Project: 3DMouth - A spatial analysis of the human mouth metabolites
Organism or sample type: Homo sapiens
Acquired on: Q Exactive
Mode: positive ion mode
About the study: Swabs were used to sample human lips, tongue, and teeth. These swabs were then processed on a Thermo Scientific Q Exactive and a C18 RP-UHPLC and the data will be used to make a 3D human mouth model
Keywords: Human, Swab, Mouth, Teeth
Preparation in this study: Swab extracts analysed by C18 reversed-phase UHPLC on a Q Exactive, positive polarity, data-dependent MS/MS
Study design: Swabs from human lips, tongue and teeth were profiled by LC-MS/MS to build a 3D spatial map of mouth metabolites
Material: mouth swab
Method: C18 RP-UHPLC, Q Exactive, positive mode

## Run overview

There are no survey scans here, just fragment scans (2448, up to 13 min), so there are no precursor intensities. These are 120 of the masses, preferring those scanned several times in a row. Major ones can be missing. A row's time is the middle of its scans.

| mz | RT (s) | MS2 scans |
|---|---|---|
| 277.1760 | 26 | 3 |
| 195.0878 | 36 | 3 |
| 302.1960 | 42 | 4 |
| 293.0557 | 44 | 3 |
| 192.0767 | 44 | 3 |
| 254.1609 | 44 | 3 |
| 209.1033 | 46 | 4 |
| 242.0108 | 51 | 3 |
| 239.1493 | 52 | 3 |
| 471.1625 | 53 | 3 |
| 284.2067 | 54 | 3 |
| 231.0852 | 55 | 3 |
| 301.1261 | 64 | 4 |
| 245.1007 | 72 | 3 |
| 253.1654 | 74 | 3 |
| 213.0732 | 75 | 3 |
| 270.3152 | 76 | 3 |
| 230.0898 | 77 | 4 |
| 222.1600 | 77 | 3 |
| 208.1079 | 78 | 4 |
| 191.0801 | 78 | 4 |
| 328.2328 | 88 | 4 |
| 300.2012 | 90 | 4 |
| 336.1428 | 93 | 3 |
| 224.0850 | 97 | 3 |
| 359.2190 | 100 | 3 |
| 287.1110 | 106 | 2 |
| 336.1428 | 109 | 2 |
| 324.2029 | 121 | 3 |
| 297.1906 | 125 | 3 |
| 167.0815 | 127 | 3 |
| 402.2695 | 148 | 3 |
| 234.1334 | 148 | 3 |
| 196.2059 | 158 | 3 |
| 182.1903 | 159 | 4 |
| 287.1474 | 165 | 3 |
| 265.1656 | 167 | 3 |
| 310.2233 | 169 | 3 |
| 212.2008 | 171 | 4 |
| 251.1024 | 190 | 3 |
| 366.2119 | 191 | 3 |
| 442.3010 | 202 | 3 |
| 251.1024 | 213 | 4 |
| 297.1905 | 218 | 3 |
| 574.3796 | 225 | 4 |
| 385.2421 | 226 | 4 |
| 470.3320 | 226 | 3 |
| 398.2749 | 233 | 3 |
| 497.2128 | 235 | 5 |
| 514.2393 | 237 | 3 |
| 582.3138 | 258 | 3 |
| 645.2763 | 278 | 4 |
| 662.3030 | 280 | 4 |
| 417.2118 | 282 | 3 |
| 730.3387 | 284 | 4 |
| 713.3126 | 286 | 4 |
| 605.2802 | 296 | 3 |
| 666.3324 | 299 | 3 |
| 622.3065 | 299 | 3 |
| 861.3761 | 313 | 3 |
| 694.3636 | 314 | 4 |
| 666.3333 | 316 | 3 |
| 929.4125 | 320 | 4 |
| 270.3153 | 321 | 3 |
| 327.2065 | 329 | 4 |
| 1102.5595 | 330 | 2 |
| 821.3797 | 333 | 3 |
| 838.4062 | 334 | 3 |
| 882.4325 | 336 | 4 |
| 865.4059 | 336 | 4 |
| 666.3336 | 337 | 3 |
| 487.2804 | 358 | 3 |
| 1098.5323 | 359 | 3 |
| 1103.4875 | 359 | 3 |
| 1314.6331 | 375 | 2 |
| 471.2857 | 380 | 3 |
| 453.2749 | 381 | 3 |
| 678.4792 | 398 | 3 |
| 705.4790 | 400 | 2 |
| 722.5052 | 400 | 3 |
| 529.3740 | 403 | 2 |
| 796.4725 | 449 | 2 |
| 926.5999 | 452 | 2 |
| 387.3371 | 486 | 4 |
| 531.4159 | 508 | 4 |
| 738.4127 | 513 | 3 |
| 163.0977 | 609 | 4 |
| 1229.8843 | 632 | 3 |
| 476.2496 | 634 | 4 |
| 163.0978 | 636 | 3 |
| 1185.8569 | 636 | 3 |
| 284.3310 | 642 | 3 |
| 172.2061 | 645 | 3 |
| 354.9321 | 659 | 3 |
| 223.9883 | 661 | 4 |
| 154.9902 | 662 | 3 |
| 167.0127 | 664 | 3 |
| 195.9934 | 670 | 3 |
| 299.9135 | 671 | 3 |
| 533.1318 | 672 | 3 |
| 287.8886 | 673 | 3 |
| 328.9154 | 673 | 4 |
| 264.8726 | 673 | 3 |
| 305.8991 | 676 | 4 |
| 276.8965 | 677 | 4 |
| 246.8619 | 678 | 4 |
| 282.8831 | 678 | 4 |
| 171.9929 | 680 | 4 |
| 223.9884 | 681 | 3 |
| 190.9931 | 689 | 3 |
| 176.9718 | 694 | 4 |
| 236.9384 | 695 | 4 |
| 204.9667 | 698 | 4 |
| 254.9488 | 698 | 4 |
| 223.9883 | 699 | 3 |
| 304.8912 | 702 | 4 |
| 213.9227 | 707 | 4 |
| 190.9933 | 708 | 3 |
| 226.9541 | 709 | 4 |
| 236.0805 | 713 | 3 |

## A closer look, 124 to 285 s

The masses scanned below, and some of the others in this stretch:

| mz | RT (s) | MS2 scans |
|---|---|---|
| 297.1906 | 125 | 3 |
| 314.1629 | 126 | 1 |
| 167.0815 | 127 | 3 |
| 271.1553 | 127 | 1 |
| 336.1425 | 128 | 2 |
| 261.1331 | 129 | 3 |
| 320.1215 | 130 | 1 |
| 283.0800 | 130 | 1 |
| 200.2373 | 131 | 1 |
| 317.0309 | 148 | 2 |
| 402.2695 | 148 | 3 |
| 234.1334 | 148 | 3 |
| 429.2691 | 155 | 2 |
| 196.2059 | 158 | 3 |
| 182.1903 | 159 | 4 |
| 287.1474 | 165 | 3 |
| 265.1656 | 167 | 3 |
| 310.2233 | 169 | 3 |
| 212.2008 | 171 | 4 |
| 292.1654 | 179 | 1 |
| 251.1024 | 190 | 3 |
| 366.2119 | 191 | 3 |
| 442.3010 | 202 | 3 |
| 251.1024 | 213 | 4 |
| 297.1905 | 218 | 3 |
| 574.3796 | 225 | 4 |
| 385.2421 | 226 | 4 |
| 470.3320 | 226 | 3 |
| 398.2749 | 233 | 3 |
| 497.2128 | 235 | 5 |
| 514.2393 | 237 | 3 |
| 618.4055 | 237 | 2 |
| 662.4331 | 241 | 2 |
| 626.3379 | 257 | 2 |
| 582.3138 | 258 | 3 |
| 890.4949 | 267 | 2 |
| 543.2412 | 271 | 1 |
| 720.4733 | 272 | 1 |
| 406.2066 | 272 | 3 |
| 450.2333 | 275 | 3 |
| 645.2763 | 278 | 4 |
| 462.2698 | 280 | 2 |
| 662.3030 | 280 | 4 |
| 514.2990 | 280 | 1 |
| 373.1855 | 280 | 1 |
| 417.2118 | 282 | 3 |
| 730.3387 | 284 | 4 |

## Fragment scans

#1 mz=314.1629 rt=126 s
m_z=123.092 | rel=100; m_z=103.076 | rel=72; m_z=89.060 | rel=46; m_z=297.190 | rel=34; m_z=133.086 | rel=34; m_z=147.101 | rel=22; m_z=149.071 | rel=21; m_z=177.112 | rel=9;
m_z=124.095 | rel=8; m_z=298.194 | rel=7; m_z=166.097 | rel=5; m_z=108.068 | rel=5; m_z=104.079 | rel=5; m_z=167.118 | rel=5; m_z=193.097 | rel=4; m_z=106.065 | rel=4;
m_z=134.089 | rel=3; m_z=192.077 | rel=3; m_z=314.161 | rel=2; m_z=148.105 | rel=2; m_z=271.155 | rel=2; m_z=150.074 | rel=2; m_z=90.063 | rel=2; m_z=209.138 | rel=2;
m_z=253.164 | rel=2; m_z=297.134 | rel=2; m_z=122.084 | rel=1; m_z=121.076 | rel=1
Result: Ion formula probably C16H20N5O2+. (p = 0.75).
Peak formulas, by exact mass:
- 103.076 C5H11O2+
- 123.092 C7H11N2+
- 149.071 C8H9N2O+
- 166.097 C8H12N3O+
- 167.118 C9H15N2O+
- 193.097 C10H13N2O2+
- 314.161 precursor

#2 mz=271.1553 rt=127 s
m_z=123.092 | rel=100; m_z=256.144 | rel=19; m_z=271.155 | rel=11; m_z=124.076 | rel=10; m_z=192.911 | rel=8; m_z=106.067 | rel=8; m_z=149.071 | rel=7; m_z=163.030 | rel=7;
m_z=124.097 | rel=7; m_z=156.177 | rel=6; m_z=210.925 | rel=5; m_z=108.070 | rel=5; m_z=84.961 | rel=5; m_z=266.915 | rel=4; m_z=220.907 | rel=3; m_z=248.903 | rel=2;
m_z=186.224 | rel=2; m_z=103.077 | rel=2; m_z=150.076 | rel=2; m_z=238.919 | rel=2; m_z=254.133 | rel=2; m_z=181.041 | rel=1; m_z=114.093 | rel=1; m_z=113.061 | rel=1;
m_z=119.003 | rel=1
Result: Ion formula probably C15H19N4O+. (p = 0.54).
Ranked candidates for C15H18N4O [M+H]+:
- 1,3-bis(5-amino-2-methylphenyl)urea, Cc1ccc(N)cc1NC(=O)Nc1cc(N)ccc1C: 23%
- 1,3-bis(3-amino-4-methylphenyl)urea, Cc1ccc(NC(=O)Nc2ccc(C)c(N)c2)cc1N: 7%
- something else: 70%
Peak formulas, by exact mass:
- 106.067 C7H8N+
- 123.092 C7H11N2+
- 124.076 C7H10NO+
- 149.071 C8H9N2O+
- 271.155 precursor

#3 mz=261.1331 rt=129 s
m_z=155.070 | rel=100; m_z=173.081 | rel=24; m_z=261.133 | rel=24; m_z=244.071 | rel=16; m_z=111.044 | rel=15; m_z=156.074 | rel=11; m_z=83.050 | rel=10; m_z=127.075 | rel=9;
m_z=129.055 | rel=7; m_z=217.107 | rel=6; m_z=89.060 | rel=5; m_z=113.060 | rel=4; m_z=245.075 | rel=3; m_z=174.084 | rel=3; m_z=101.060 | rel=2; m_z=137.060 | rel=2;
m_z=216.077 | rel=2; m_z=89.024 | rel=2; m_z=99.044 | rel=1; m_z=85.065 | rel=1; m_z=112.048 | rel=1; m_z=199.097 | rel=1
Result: Ion formula probably C12H21O6+. (p = 0.60).
Ranked candidates for C12H20O6 [M+H]+:
- 1,4,7,10-tetraoxacyclohexadecane-11,16-dione, O=C1CCCCC(=O)OCCOCCOCCO1: 48%
- something else: 52%
Peak formulas, by exact mass:
- 83.050 C5H7O+
- 89.060 C4H9O2+
- 111.044 C6H7O2+
- 113.060 C6H9O2+
- 127.075 C7H11O2+
- 129.055 C6H9O3+
- 217.107 C10H17O5+
- 261.133 precursor

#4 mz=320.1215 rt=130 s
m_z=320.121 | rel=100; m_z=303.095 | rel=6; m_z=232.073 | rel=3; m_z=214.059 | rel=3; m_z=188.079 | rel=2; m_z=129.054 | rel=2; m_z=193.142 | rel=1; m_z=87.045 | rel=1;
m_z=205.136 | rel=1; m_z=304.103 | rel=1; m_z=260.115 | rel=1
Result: Ion C13H19N3NaO5+, likely [M+Na]+ of C13H19N3O5; structure open. (p = 0.89).
Peak formulas, by exact mass:
- 87.045 C4H7O2+
- 188.079 C8H11N3NaO+
- 205.136 C12H17N2O+
- 214.059 C9H9N3NaO2+
- 232.073 C11H10N3O3+
- 303.095 C13H16N2NaO5+
- 320.121 precursor

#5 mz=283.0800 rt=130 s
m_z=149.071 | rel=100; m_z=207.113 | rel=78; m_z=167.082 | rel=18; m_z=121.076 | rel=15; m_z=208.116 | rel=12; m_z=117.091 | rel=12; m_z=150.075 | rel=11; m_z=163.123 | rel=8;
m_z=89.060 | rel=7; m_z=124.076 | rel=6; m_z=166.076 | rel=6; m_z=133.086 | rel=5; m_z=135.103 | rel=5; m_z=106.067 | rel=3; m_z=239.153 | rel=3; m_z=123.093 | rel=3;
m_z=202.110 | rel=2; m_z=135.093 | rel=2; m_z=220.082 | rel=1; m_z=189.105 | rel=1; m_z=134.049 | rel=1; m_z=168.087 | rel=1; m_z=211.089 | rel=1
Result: Ion formula probably C12H12N4NaO3+. Another ion of the same compound would help confirm this. (p = 0.86).
Peak formulas, by exact mass:
- 121.076 C7H9N2+
- 124.076 C7H10NO+
- 149.071 C8H9N2O+
- 167.082 C8H11N2O2+

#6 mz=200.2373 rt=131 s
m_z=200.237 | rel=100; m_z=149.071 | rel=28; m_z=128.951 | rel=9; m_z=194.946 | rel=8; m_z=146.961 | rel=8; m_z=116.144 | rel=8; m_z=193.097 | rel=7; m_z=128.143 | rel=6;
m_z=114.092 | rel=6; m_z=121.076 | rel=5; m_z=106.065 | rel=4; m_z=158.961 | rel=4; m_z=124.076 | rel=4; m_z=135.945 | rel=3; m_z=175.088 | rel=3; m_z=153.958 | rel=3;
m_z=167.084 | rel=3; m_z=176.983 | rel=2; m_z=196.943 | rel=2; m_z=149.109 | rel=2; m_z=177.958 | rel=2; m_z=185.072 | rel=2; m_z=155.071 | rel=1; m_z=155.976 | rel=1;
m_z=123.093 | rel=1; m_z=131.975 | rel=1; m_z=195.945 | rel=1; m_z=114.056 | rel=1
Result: Ion formula probably C13H30N+. A better scan would help confirm this.

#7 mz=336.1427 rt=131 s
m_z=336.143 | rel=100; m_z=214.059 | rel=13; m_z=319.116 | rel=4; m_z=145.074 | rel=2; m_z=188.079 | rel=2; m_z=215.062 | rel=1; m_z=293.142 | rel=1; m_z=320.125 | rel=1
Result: Ion C16H19N5NaO2+, likely [M+Na]+ of C16H19N5O2; structure open. (p = 0.82).
Peak formulas, by exact mass:
- 188.079 C8H11N3NaO+
- 214.059 C9H9N3NaO2+
- 293.142 C15H18N4NaO+
- 319.116 C16H16N4NaO2+
- 336.143 precursor

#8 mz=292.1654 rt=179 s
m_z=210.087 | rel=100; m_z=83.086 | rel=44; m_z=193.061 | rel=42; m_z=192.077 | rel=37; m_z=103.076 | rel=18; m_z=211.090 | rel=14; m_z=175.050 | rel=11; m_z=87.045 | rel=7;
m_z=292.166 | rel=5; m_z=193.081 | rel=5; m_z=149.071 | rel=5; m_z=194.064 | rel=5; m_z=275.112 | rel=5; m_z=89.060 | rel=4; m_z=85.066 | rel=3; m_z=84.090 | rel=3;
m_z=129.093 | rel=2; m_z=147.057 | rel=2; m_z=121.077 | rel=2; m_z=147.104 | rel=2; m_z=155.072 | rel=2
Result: Ion C15H22N3O3+, likely [M+H]+ of C15H21N3O3; structure open. (p = 0.86).
Peak formulas, by exact mass:
- 83.086 C6H11+
- 87.045 C4H7O2+
- 103.076 C5H11O2+
- 149.071 C8H9N2O+
- 175.050 C9H7N2O2+
- 192.077 C9H10N3O2+
- 193.061 C9H9N2O3+
- 210.087 C9H12N3O3+
- 292.166 precursor

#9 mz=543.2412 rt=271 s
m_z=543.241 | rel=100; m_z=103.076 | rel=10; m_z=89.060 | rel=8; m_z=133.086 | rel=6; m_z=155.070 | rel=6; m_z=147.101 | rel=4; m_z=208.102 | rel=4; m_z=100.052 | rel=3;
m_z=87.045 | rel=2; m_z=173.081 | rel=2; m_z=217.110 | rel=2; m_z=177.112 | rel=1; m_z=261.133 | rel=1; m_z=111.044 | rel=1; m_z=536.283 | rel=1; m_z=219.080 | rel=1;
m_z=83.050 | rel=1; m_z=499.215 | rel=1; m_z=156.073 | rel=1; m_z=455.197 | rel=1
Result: Ion C24H40NaO12+, likely [M+Na]+ of C24H40O12; structure open. (p = 0.84). Likely class: Carboxylic acids and derivatives. Another ion of the same compound would help confirm this.
Peak formulas, by exact mass:
- 83.050 C5H7O+
- 87.045 C4H7O2+
- 89.060 C4H9O2+
- 103.076 C5H11O2+
- 111.044 C6H7O2+
- 147.101 C7H15O3+
- 177.112 C8H17O4+
- 217.110 C10H17O5+
- 455.197 C22H31O10+
- 543.241 precursor

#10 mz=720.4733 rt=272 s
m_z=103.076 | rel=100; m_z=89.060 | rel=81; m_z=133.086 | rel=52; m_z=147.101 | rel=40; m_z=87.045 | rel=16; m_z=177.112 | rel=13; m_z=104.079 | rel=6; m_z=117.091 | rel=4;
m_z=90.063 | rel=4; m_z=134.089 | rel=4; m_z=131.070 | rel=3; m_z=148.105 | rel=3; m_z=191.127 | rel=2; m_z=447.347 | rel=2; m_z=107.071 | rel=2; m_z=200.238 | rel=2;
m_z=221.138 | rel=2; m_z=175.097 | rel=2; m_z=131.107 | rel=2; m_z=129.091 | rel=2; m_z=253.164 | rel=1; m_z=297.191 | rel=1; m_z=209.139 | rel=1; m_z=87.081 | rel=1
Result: Ion C33H70NO15+, likely [M+NH4]+ of C33H66O15; structure open. (p = 0.87).
Peak formulas, by exact mass:
- 87.045 C4H7O2+
- 89.060 C4H9O2+
- 103.076 C5H11O2+
- 147.101 C7H15O3+
- 177.112 C8H17O4+

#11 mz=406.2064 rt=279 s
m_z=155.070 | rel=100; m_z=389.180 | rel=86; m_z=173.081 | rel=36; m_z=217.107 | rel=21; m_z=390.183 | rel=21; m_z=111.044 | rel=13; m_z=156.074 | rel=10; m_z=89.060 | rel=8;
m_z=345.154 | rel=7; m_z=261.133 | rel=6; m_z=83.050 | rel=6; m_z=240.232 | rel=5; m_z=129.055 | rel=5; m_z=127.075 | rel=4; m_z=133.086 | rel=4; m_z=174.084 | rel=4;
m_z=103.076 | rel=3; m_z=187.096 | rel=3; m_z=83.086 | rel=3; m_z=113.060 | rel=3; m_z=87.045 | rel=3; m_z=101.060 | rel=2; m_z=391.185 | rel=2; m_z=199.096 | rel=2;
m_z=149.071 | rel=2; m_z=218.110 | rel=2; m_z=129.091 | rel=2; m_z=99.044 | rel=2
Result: [M+NH4]+ of C18H28O9; a weak lead is 1,4,7,14,17-pentaoxacyclotricosane-8,13,18,23-tetrone, O=C1CCCCC(=O)OCCOC(=O)CCCCC(=O)OCCOCCO1 or something close to it. (p = 0.51).
Ranked candidates for C18H28O9 [M+NH4]+:
- 1,4,7,14,17-pentaoxacyclotricosane-8,13,18,23-tetrone, O=C1CCCCC(=O)OCCOC(=O)CCCCC(=O)OCCOCCO1: 36%
- something else: 64%
Peak formulas, by exact mass:
- 83.050 C5H7O+
- 89.060 C4H9O2+
- 111.044 C6H7O2+
- 129.055 C6H9O3+
- 217.107 C10H17O5+
- 240.232 C15H30NO+
- 261.133 C12H21O6+
- 345.154 C16H25O8+
- 389.180 C18H29O9+

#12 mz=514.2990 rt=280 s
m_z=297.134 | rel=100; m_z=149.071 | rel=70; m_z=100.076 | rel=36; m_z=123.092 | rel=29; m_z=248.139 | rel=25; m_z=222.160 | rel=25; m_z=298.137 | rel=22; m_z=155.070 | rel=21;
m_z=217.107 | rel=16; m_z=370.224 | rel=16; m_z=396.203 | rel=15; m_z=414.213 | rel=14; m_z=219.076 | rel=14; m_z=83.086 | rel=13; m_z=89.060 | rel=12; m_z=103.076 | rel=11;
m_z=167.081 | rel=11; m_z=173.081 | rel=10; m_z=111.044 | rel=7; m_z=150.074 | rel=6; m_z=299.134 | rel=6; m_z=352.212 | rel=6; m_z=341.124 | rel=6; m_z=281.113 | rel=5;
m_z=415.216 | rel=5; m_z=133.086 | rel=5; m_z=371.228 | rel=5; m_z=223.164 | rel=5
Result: Ion formula probably C27H40N5O5+. (p = 0.54).
Peak formulas, by exact mass:
- 83.086 C6H11+
- 100.076 C5H10NO+
- 103.076 C5H11O2+
- 111.044 C6H7O2+
- 123.092 C7H11N2+
- 149.071 C8H9N2O+
- 167.081 C8H11N2O2+
- 219.076 C11H11N2O3+
- 222.160 C12H20N3O+
- 281.113 C13H17N2O5+
- 297.134 C16H17N4O2+
- 299.134 C12H19N4O5+
- 341.124 C17H17N4O4+
- 370.224 C20H28N5O2+
- 396.203 C21H26N5O3+
- 414.213 C21H28N5O4+

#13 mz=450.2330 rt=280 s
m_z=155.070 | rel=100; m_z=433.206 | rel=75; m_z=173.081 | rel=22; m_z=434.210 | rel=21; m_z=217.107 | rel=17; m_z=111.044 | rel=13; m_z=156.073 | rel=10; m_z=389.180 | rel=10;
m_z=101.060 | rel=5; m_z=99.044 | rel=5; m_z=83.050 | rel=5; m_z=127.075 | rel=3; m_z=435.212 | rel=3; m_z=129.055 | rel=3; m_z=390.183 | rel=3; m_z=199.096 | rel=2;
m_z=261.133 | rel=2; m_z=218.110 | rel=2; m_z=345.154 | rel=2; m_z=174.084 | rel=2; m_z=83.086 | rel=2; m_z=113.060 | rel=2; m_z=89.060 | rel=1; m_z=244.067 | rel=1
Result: Likely 1,4,7,14,17,20-hexaoxacyclohexacosane-8,13,21,26-tetrone, O=C1CCCCC(=O)OCCOCCOC(=O)CCCCC(=O)OCCOCCO1 (C20H32O10, [M+NH4]+). (p = 0.74). Likely class: Carboxylic acids and derivatives.
Ranked candidates for C20H32O10 [M+NH4]+:
- 1,4,7,14,17,20-hexaoxacyclohexacosane-8,13,21,26-tetrone, O=C1CCCCC(=O)OCCOCCOC(=O)CCCCC(=O)OCCOCCO1: 74%
- something else: 26%
Peak formulas, by exact mass:
- 83.050 C5H7O+
- 99.044 C5H7O2+
- 101.060 C5H9O2+
- 111.044 C6H7O2+
- 217.107 C10H17O5+
- 389.180 C18H29O9+
- 433.206 C20H33O10+

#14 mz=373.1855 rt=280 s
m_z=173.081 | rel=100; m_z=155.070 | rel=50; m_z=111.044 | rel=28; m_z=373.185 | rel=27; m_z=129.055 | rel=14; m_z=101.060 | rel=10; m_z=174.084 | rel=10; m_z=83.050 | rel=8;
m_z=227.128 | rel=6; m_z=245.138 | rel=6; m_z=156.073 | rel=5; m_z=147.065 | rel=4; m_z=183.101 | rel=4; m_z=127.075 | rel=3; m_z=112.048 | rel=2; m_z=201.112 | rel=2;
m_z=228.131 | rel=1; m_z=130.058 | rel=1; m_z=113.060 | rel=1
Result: Ion C18H29O8+, likely [M+H]+ of C18H28O8; structure open. (p = 0.87).
Ranked candidates for C18H28O8 [M+H]+:
- O=C1CCCCC(=O)OCCOC(=O)CCCCC(=O)OCCCCO1 (in silico): 12%
- O=C1CCCCC(=O)OCCCCOC(=O)CCC(=O)OCCCCO1 (in silico): 3%
- something else: 85%
Peak formulas, by exact mass:
- 83.050 C5H7O+
- 101.060 C5H9O2+
- 111.044 C6H7O2+
- 129.055 C6H9O3+
- 147.065 C6H11O4+
- 227.128 C12H19O4+
- 245.138 C12H21O5+
- 373.185 precursor

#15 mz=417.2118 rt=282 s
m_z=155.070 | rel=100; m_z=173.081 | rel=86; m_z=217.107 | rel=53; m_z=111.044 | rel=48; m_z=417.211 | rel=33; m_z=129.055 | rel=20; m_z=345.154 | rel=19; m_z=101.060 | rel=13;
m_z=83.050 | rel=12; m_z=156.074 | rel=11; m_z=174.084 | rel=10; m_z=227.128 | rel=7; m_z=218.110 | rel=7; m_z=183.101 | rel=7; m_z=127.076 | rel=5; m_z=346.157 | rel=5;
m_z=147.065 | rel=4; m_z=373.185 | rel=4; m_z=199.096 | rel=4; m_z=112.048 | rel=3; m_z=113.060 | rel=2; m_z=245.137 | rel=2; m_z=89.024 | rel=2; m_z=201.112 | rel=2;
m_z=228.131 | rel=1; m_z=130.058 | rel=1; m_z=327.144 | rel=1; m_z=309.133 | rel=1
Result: Ion C20H33O9+, likely [M+H]+ of C20H32O9; structure open. (p = 0.73).
Ranked candidates for C20H32O9 [M+H]+:
- O=C1CCCCC(=O)OCCOCCOC(=O)CCCCC(=O)OCCCCO1 (in silico): 12%
- CC1CCOC(=O)CCCCC(=O)OCCOCCOC(=O)CCCCC(=O)O1 (in silico): 3%
- something else: 85%
Peak formulas, by exact mass:
- 83.050 C5H7O+
- 101.060 C5H9O2+
- 111.044 C6H7O2+
- 127.076 C7H11O2+
- 129.055 C6H9O3+
- 147.065 C6H11O4+
- 183.101 C10H15O3+
- 217.107 C10H17O5+
- 227.128 C12H19O4+
- 345.154 C16H25O8+
- 417.211 precursor

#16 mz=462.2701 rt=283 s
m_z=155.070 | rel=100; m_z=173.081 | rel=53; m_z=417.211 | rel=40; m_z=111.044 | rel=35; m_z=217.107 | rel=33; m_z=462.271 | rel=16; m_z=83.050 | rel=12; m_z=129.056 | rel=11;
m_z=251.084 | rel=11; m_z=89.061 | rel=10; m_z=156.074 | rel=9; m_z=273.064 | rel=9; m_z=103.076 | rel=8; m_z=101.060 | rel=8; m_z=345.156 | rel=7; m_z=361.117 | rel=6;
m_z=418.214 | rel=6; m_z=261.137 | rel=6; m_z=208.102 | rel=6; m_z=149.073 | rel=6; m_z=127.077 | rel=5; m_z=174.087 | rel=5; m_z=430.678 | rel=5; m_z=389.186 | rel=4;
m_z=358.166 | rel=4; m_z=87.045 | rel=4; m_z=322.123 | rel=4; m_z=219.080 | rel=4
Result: Ion formula probably C22H40NO9+. This spectrum alone may not be enough to confirm it. (p = 0.64).
Peak formulas, by exact mass:
- 83.050 C5H7O+
- 89.061 C4H9O2+
- 101.060 C5H9O2+
- 103.076 C5H11O2+
- 111.044 C6H7O2+
- 127.077 C7H11O2+
- 129.056 C6H9O3+
- 217.107 C10H17O5+
- 345.156 C16H25O8+
- 389.186 C18H29O9+
- 417.211 C20H33O9+
- 462.271 precursor

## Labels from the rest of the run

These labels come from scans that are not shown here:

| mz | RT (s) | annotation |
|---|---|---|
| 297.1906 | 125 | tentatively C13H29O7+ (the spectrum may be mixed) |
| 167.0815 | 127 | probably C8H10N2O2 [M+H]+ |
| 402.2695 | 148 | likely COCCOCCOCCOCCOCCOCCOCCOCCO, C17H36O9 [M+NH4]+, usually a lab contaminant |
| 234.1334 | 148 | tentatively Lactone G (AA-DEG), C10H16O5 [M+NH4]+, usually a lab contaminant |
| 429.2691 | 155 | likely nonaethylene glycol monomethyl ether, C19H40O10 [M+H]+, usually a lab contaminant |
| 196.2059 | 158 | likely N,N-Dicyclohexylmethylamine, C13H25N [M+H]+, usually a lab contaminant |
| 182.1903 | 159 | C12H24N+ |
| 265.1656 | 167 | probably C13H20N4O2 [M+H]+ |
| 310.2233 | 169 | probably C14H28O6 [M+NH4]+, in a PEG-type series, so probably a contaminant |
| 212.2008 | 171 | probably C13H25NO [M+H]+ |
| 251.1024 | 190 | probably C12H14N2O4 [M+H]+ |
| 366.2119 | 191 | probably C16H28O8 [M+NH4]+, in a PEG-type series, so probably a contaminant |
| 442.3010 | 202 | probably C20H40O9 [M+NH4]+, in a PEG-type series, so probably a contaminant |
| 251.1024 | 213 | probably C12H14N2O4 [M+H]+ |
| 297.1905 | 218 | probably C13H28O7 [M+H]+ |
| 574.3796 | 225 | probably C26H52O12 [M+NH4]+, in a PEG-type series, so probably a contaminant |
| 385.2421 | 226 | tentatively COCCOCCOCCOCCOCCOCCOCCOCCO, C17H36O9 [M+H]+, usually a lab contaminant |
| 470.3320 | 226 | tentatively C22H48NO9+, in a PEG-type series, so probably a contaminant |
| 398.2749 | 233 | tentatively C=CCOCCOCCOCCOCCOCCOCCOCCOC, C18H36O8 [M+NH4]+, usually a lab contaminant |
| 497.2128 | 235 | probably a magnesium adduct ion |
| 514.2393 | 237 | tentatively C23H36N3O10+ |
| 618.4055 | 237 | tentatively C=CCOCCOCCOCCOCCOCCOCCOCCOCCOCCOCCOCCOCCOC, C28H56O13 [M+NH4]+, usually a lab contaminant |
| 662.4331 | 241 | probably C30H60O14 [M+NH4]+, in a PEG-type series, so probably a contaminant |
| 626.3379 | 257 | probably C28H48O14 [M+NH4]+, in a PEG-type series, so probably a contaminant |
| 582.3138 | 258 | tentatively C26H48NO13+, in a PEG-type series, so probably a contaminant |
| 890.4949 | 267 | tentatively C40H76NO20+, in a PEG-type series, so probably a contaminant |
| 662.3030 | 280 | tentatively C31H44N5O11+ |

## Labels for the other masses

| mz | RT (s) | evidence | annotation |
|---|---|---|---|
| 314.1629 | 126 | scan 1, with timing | probably [M+H]+ of the molecule that gives 336.1425 (C16H19N5O2) |
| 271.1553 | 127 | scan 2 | tentatively C15H19N4O+ |
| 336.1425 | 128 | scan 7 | probably C16H19N5O2 [M+Na]+ |
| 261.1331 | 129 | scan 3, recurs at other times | tentatively C12H21O6+ (perhaps background, or a peak's tail) |
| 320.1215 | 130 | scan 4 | probably C13H19N3O5 [M+Na]+ |
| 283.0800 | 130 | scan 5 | tentatively C12H12N4NaO3+ |
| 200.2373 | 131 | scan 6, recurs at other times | tentatively C13H30N+ (perhaps background, or a peak's tail) |
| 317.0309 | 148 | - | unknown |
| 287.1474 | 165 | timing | probably [M+Na]+ of the molecule that gives 265.1656 (C13H20N4O2) |
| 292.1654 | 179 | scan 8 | probably C15H21N3O3 [M+H]+ |
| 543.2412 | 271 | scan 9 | probably C24H40O12 [M+Na]+ |
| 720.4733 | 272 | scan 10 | probably C33H66O15 [M+NH4]+, in a PEG-type series, so probably a contaminant |
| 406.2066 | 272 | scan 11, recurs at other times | tentatively 1,4,7,14,17-pentaoxacyclotricosane-8,13,18,23-tetrone or an isomer, C18H28O9 [M+NH4]+, usually a lab contaminant (perhaps background, or a peak's tail) |
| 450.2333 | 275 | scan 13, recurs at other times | likely 1,4,7,14,17,20-hexaoxacyclohexacosane-8,13,21,26-tetrone, C20H32O10 [M+NH4]+, usually a lab contaminant (perhaps background, or a peak's tail) |
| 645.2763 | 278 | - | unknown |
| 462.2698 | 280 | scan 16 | tentatively C22H40NO9+ |
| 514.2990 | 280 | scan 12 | tentatively C27H40N5O5+ |
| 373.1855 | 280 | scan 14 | probably C18H28O8 [M+H]+ |
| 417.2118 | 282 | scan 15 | probably C20H32O9 [M+H]+ |
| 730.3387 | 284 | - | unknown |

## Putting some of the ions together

- At 128 s, 2 masses probably come from one molecule, C16H19N5O2: 336.1425 [M+Na]+ and 314.1629 [M+H]+.
- At 167 s, 2 masses probably come from one molecule, C13H20N4O2: 265.1656 [M+H]+ and 287.1474 [M+Na]+.